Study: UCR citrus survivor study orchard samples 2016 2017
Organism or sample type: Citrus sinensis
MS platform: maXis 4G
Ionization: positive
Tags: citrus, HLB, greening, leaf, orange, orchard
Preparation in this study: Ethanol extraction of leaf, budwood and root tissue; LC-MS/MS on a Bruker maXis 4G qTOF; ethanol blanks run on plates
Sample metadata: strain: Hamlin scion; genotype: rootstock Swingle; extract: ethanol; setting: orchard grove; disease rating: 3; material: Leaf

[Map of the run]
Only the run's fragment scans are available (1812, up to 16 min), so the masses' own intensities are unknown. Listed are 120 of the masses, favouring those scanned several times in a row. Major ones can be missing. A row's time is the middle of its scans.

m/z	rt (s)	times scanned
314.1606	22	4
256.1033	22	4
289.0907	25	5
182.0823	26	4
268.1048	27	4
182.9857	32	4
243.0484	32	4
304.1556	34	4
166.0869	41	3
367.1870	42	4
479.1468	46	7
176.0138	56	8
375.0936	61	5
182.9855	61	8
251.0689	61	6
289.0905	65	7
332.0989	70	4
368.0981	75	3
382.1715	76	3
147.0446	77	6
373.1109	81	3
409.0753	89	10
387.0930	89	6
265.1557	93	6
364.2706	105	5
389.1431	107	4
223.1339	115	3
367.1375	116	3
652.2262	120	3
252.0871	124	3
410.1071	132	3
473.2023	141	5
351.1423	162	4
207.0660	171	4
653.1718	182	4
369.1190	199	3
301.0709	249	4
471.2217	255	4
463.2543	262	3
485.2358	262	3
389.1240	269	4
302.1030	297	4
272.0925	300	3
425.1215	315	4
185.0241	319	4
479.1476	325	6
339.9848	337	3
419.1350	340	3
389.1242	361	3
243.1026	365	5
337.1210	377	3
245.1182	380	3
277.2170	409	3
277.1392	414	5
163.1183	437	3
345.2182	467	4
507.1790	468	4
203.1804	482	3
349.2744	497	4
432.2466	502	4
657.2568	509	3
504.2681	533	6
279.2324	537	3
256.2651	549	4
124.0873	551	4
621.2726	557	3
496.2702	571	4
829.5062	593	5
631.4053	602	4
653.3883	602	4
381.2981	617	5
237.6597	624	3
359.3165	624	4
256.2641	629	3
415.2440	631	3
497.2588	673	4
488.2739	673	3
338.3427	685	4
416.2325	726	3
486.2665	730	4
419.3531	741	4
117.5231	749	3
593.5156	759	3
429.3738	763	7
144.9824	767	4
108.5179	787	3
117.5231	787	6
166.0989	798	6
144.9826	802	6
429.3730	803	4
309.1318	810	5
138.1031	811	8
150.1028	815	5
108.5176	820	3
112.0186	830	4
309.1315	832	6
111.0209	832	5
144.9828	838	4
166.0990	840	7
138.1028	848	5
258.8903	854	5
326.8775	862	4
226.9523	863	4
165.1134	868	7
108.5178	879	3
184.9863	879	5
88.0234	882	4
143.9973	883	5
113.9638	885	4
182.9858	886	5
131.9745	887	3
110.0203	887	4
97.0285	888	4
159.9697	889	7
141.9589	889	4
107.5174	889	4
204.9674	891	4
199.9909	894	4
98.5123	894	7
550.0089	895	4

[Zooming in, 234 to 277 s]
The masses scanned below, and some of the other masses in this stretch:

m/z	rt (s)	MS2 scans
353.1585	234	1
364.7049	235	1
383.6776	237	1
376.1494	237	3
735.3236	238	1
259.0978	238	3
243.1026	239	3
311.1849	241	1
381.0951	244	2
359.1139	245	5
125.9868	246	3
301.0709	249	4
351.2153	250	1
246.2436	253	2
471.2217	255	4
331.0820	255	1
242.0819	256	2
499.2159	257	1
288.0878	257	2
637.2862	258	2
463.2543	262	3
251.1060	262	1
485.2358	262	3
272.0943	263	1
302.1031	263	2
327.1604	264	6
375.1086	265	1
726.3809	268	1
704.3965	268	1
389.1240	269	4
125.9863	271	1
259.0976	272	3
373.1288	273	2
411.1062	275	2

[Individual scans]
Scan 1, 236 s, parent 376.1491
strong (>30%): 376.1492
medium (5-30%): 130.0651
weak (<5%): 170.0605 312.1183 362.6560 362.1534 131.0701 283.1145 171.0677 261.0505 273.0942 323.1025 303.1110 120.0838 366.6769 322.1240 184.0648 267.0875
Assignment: Ion C18H22N3O6+, likely [M+H]+ of C18H21N3O6; structure open. This scan alone may not settle the call.
Candidates for C18H21N3O6 [M+H]+, with the chance of each:
  8% CC(NC(=O)CCC(NC(=O)Cc1c[nH]c2ccccc12)C(=O)O)C(=O)O (in silico)
  3% CCOC(=O)C(NC(=O)C(Cc1c[nH]c2ccccc12)=NO)C(=O)OCC
  89% other
Peaks:
  130.0651 C9H8N+
  170.0605 C11H8NO+
  261.0505 C12H9N2O5+
  312.1183 C13H18N3O6+ loss of C5H4
  323.1025 C18H15N2O4+ loss of 2 H2O + NH3
  376.1492 C18H22N3O6+ precursor

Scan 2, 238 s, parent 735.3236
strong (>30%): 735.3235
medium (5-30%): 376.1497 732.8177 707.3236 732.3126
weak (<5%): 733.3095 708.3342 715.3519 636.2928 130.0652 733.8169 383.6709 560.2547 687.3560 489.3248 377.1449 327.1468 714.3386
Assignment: Tentatively Citrusin II, CC1NC(=O)C2CCCN2C(=O)CNC(=O)CNC(=O)C(Cc2c[nH]c3ccccc23)NC(=O)C(Cc2ccccc2)NC(=O)C2CCCN2C1=O or a related isomer (C37H44N8O7, [M+Na]+).

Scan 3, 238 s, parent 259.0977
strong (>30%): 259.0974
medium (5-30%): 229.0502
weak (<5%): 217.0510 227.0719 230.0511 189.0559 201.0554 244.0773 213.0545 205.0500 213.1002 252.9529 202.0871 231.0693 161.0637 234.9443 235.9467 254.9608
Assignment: Ion C15H15O4+, likely [M+H]+ of C15H14O4; structure open.
Candidates for C15H14O4 [M+H]+, with the chance of each:
  24% Xanthoxyletin, COc1c2c(cc3oc(=O)ccc13)OC(C)(C)C=C2
  7% 5-Methoxyseselin, COc1cc2c(c3oc(=O)ccc13)C=CC(C)(C)O2
  69% other
Peaks:
  189.0559 C11H9O3+ loss of C4H6O
  201.0554 C12H9O3+ loss of C3H6O
  205.0500 C11H9O4+ loss of C4H6
  213.0545 C13H9O3+ loss of C2H6O
  217.0510 C12H9O4+ loss of C3H6
  227.0719 C14H11O3+ loss of CH4O
  229.0502 C13H9O4+ loss of C2H6
  259.0974 C15H15O4+ precursor

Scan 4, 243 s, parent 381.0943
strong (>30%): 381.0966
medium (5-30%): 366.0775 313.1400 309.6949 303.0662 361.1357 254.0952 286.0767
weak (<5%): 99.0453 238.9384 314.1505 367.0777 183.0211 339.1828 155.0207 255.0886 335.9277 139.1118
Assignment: Best ion formula, uncertain: C19H18NaO7+.

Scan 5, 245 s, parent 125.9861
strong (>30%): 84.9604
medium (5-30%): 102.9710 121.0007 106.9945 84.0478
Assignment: Probably not a sample metabolite as such: calcium adduct ion, CaC3H4NO2+.

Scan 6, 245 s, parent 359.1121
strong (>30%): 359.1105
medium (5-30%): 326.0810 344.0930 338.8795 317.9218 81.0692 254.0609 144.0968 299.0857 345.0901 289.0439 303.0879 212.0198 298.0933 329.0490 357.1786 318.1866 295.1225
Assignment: Best ion formula, uncertain: C19H19O7+.

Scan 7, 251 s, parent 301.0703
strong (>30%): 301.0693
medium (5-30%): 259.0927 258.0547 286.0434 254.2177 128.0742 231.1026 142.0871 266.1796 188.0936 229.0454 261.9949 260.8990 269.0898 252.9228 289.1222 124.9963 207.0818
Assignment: Best ion formula, uncertain: C16H13O6+.

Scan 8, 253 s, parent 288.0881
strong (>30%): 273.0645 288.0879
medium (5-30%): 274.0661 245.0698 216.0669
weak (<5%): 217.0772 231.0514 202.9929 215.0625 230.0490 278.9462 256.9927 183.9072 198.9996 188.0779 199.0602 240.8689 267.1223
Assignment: Best ion formula, uncertain: C15H14NO5+. This scan alone may not settle the call.
Peaks:
  216.0669 C12H10NO3+ loss of C3H4O2
  288.0879 C15H14NO5+ precursor

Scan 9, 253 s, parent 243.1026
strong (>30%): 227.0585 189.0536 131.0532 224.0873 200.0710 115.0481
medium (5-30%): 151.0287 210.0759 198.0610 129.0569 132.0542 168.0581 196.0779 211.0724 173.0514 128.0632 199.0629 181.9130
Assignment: The ion is C15H15O3+. This scan alone may not settle the call.

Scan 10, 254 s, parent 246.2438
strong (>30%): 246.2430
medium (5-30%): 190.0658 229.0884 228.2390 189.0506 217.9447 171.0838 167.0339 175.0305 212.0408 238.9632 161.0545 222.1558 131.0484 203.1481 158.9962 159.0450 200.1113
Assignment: The ion is C14H32NO2+. This scan alone may not settle the call.

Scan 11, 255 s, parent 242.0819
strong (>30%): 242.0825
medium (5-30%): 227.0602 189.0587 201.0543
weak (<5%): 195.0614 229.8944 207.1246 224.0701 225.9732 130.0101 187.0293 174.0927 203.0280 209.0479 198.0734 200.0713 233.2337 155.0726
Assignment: Best ion formula, uncertain: C14H12NO3+. This scan alone may not settle the call.

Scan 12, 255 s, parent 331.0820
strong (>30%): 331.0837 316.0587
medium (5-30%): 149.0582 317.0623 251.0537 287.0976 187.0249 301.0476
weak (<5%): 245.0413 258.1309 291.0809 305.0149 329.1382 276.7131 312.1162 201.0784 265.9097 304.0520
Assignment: Best ion formula, uncertain: C17H15O7+.

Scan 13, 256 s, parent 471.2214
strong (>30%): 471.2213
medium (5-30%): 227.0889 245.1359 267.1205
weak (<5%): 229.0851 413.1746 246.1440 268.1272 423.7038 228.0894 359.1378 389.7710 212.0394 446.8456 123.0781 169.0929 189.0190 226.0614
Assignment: Ion C21H36NaO10+, likely [M+Na]+ of C21H36O10; structure open. This scan alone may not settle the call.
Peaks:
  123.0781 C6H12NaO+
  227.0889 C9H16NaO5+
  413.1746 C18H30NaO9+ loss of C3H6O
  471.2213 C21H36NaO10+ precursor

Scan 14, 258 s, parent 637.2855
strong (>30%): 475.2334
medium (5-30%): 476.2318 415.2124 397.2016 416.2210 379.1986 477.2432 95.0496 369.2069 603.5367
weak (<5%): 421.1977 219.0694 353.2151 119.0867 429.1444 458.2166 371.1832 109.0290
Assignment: Ion C32H45O13+, likely [M+H]+ of C32H44O13; structure open.
Peaks:
  95.0496 C6H7O+
  369.2069 C23H29O4+
  379.1986 C17H31O9+
  397.2016 C24H29O5+
  415.2124 C24H31O6+
  475.2334 C26H35O8+

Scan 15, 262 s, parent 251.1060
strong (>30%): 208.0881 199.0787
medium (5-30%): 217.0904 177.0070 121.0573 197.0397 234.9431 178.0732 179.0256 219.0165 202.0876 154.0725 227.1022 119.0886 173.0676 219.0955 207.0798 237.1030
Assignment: Best ion formula, uncertain: C17H15O2+. Much of the strong signal is not assigned to this ion.

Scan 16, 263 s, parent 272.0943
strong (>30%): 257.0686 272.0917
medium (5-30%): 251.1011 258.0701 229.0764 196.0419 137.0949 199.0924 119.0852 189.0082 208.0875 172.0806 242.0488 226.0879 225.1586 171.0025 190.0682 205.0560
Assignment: Best ion formula, uncertain: C15H14NO4+. This scan alone may not settle the call.
Peaks:
  119.0852 C9H11+
  226.0879 C14H12NO2+ loss of CH2O2
  272.0917 C15H14NO4+ precursor

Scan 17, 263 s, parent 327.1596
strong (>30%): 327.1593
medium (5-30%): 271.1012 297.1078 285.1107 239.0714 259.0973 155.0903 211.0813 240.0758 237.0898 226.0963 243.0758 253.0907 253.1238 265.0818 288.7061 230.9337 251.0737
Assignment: Ion C20H23O4+, likely [M+H]+ of C20H22O4; structure open.

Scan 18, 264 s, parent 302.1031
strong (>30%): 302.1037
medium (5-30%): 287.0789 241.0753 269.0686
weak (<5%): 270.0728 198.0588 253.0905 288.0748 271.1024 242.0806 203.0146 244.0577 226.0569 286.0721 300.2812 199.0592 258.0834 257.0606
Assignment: Ion C16H16NO5+, likely [M+H]+ of C16H15NO5; structure open.

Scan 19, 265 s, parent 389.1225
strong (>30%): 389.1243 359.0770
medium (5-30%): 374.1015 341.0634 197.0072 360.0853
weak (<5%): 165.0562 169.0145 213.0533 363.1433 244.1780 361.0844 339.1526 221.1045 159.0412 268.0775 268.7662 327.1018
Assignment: Ion C20H21O8+, likely [M+H]+ of C20H20O8; structure open.
Peaks:
  197.0072 C8H5O6+
  213.0533 C13H9O3+
  341.0634 C18H13O7+
  359.0770 C18H15O8+ loss of C2H6
  389.1243 C20H21O8+ precursor

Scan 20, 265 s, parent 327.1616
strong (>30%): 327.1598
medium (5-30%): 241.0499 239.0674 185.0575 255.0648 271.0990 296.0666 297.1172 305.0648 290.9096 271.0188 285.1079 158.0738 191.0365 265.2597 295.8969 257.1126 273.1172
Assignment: The ion is C20H23O4+. This scan alone may not settle the call.

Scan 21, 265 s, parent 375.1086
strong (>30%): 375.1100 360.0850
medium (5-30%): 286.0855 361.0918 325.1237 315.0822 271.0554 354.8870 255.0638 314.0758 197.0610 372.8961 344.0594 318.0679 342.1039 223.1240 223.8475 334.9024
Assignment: Ion C19H19O8+, likely [M+H]+ of C19H18O8; structure open.

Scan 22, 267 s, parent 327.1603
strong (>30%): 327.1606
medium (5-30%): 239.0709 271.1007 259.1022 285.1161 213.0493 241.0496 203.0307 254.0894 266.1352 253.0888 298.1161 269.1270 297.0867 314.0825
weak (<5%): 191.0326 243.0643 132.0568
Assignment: Best ion formula, uncertain: C20H23O4+.

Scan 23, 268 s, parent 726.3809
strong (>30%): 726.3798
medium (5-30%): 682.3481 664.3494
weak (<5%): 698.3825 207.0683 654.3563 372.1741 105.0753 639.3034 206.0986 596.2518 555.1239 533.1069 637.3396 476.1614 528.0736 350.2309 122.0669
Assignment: Best ion formula, uncertain: C34H53N7NaO9+. This scan alone may not settle the call.
Peaks:
  596.2518 C29H39N3NaO9+
  639.3034 C31H44N4NaO9+ loss of C3H9N3
  682.3481 C32H49N7NaO8+ loss of C2H4O
  698.3825 C33H53N7NaO8+ loss of CO
  726.3798 C34H53N7NaO9+ precursor

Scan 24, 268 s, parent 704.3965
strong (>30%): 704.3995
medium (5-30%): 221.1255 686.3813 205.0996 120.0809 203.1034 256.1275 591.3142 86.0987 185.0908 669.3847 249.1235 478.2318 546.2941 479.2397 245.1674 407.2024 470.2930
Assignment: Ion C34H54N7O9+, likely [M+H]+ of C34H53N7O9; structure open. This scan alone may not settle the call.
Peaks:
  120.0809 C8H10N+
  185.0908 C8H13N2O3+
  205.0996 C16H13+
  249.1235 C13H17N2O3+
  478.2318 C22H32N5O7+
  686.3813 C34H52N7O8+ loss of H2O
  704.3995 C34H54N7O9+ precursor

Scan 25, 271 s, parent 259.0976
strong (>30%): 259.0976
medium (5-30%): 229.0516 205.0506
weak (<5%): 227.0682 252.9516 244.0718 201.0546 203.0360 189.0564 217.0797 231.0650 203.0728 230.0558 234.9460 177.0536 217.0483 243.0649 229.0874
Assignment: Ion C15H15O4+, likely [M+H]+ of C15H14O4; structure open.

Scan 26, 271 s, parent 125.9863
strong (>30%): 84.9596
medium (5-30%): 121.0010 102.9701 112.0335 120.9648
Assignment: Best ion formula, uncertain: C3H6Cl2N+. This scan alone may not settle the call.
Peaks:
  84.9596 CH3Cl2+ loss of C2H3N

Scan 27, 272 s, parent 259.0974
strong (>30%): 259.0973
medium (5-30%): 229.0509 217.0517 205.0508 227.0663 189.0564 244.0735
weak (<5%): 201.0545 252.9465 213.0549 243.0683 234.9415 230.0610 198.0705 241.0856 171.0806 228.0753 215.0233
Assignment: The ion is C15H15O4+. This scan alone may not settle the call.

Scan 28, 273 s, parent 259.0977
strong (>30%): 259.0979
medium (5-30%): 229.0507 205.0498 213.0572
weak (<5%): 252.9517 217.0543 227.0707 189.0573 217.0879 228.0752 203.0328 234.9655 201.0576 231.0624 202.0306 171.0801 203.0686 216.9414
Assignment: The ion is C15H15O4+. This scan alone may not settle the call.
Candidates for C15H14O4 [M+H]+, with the chance of each:
  9% Ptaeroxylin, CC1=CCc2c(cc3oc(C)cc(=O)c3c2O)OC1
  4% Alloxanthoxyletin, COc1cc2oc(=O)ccc2c2c1C=CC(C)(C)O2
  4% 5-Methoxyseselin, COc1cc2c(c3oc(=O)ccc13)C=CC(C)(C)O2
  83% other
Peaks:
  171.0801 C12H11O+ loss of C3H4O3
  203.0328 C11H7O4+ loss of C4H8
  203.0686 C12H11O3+ loss of C3H4O
  205.0498 C11H9O4+ loss of C4H6
  227.0707 C14H11O3+ loss of CH4O
  229.0507 C13H9O4+ loss of C2H6
  259.0979 C15H15O4+ precursor

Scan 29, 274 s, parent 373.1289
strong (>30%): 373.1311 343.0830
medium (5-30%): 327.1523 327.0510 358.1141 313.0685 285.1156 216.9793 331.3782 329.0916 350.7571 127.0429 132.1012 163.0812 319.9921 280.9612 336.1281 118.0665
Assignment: The ion is C20H21O7+. This scan alone may not settle the call.

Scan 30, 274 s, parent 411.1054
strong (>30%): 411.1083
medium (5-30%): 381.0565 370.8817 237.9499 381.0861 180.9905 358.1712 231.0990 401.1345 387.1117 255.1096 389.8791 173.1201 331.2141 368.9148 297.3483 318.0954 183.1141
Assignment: Best ion formula, uncertain: C20H20NaO8+. This scan alone may not settle the call.

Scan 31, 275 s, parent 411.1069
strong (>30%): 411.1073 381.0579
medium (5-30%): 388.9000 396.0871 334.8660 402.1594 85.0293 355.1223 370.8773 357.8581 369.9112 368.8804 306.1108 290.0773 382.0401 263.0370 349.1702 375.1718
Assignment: Best ion formula, uncertain: C20H20NaO8+. This scan alone may not settle the call.

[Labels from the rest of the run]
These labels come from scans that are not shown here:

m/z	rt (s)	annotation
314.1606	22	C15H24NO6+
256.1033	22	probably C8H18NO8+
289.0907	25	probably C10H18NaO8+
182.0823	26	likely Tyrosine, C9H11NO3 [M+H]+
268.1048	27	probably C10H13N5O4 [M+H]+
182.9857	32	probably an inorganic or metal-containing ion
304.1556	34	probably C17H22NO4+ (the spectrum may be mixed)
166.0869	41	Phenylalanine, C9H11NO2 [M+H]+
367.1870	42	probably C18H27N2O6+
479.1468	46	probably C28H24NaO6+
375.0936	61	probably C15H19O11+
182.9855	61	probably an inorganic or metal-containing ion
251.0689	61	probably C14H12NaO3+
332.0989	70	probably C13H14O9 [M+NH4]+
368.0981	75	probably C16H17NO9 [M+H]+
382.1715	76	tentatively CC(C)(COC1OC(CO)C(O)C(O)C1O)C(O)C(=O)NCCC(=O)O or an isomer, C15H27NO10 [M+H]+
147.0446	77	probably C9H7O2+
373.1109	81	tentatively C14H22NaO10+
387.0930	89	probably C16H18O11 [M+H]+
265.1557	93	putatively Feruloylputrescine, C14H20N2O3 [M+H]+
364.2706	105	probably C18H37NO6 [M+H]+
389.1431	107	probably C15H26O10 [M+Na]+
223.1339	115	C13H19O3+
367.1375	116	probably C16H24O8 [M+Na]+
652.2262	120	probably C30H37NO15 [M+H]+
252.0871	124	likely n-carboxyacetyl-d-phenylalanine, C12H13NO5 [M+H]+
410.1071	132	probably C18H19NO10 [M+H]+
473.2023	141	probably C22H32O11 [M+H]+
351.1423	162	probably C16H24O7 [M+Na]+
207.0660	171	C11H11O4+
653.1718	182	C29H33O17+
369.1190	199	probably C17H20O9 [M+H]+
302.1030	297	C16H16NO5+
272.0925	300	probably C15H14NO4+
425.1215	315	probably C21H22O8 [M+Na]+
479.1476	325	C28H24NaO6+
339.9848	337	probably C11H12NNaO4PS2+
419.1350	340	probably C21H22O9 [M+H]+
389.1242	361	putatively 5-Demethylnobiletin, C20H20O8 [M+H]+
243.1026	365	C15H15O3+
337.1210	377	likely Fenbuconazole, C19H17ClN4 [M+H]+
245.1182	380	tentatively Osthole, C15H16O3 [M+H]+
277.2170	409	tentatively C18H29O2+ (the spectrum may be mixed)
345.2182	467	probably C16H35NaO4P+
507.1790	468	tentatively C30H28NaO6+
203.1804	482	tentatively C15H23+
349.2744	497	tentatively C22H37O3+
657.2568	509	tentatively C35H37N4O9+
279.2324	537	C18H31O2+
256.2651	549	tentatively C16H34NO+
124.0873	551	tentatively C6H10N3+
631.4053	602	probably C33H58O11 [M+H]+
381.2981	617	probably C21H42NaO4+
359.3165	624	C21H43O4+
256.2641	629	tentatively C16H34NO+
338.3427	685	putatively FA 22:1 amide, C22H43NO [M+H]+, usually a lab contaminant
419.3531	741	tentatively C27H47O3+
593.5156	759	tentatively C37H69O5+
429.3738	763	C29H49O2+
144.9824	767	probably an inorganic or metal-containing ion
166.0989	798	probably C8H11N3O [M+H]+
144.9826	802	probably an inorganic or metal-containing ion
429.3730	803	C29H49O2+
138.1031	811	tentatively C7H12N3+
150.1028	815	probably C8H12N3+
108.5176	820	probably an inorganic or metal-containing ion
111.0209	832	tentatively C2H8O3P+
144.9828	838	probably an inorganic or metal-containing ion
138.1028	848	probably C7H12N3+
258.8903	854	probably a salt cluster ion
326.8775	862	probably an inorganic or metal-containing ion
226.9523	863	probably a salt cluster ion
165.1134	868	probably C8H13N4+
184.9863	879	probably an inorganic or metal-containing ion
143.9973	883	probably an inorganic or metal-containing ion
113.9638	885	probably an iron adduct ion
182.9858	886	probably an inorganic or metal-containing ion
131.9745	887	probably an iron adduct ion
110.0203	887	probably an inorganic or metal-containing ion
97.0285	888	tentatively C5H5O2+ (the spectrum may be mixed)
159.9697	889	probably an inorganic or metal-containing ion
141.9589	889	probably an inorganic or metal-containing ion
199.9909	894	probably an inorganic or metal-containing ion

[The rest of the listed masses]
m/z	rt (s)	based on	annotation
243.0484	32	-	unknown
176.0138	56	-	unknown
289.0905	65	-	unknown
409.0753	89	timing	probably [M+Na]+ of the molecule that gives 387.0930 (C16H18O11)
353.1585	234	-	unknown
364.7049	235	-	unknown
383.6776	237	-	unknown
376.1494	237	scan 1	probably C18H21N3O6 [M+H]+
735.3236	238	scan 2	tentatively Citrusin II or an isomer, C37H44N8O7 [M+Na]+
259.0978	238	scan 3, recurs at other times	probably C15H14O4 [M+H]+ (perhaps background, or a peak's tail)
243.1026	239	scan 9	probably C15H15O3+
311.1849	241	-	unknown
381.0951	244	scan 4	tentatively C19H18NaO7+
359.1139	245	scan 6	tentatively C19H19O7+
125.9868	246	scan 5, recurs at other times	probably a calcium adduct ion (perhaps background, or a peak's tail)
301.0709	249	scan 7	tentatively C16H13O6+
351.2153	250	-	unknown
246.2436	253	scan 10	probably C14H32NO2+
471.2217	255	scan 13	probably C21H36O10 [M+Na]+
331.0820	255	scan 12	tentatively C17H15O7+
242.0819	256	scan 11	tentatively C14H12NO3+
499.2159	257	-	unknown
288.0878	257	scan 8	tentatively C15H14NO5+
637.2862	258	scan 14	probably C32H44O13 [M+H]+
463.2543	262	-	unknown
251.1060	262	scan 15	tentatively C17H15O2+ (the spectrum may be mixed)
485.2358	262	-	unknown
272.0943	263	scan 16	tentatively C15H14NO4+
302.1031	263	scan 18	probably C16H15NO5 [M+H]+
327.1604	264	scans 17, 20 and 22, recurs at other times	probably C20H22O4 [M+H]+ (perhaps background, or a peak's tail)
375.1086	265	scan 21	probably C19H18O8 [M+H]+
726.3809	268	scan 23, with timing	probably [M+Na]+ of the molecule that gives 704.3965 (C34H53N7O9)
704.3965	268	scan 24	probably C34H53N7O9 [M+H]+
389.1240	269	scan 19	probably C20H20O8 [M+H]+
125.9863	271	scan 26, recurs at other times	tentatively C3H6Cl2N+ (perhaps background, or a peak's tail)
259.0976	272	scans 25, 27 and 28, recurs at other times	probably C15H14O4 [M+H]+ (perhaps background, or a peak's tail)
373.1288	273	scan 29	probably C20H21O7+
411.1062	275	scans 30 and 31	tentatively C20H20NaO8+
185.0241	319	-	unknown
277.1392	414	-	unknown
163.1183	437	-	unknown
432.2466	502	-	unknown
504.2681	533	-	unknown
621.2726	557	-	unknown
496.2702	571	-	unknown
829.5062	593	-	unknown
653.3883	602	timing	probably [M+Na]+ of the molecule that gives 631.4053 (C33H58O11)
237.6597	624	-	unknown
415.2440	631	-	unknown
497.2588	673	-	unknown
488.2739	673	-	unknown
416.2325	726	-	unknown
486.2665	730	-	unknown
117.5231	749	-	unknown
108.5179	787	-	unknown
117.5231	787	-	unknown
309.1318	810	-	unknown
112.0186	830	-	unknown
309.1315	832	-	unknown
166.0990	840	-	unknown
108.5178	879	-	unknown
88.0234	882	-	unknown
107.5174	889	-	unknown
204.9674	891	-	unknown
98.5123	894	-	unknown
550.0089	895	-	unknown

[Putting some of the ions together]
- At 89 s, 2 masses probably come from one molecule, C16H18O11: 387.0930 [M+H]+ and 409.0753 [M+Na]+.
- At 268 s, 2 masses probably come from one molecule, C34H53N7O9: 704.3965 [M+H]+ and 726.3809 [M+Na]+.
- At 602 s, 2 masses probably come from one molecule, C33H58O11: 631.4053 [M+H]+ and 653.3883 [M+Na]+.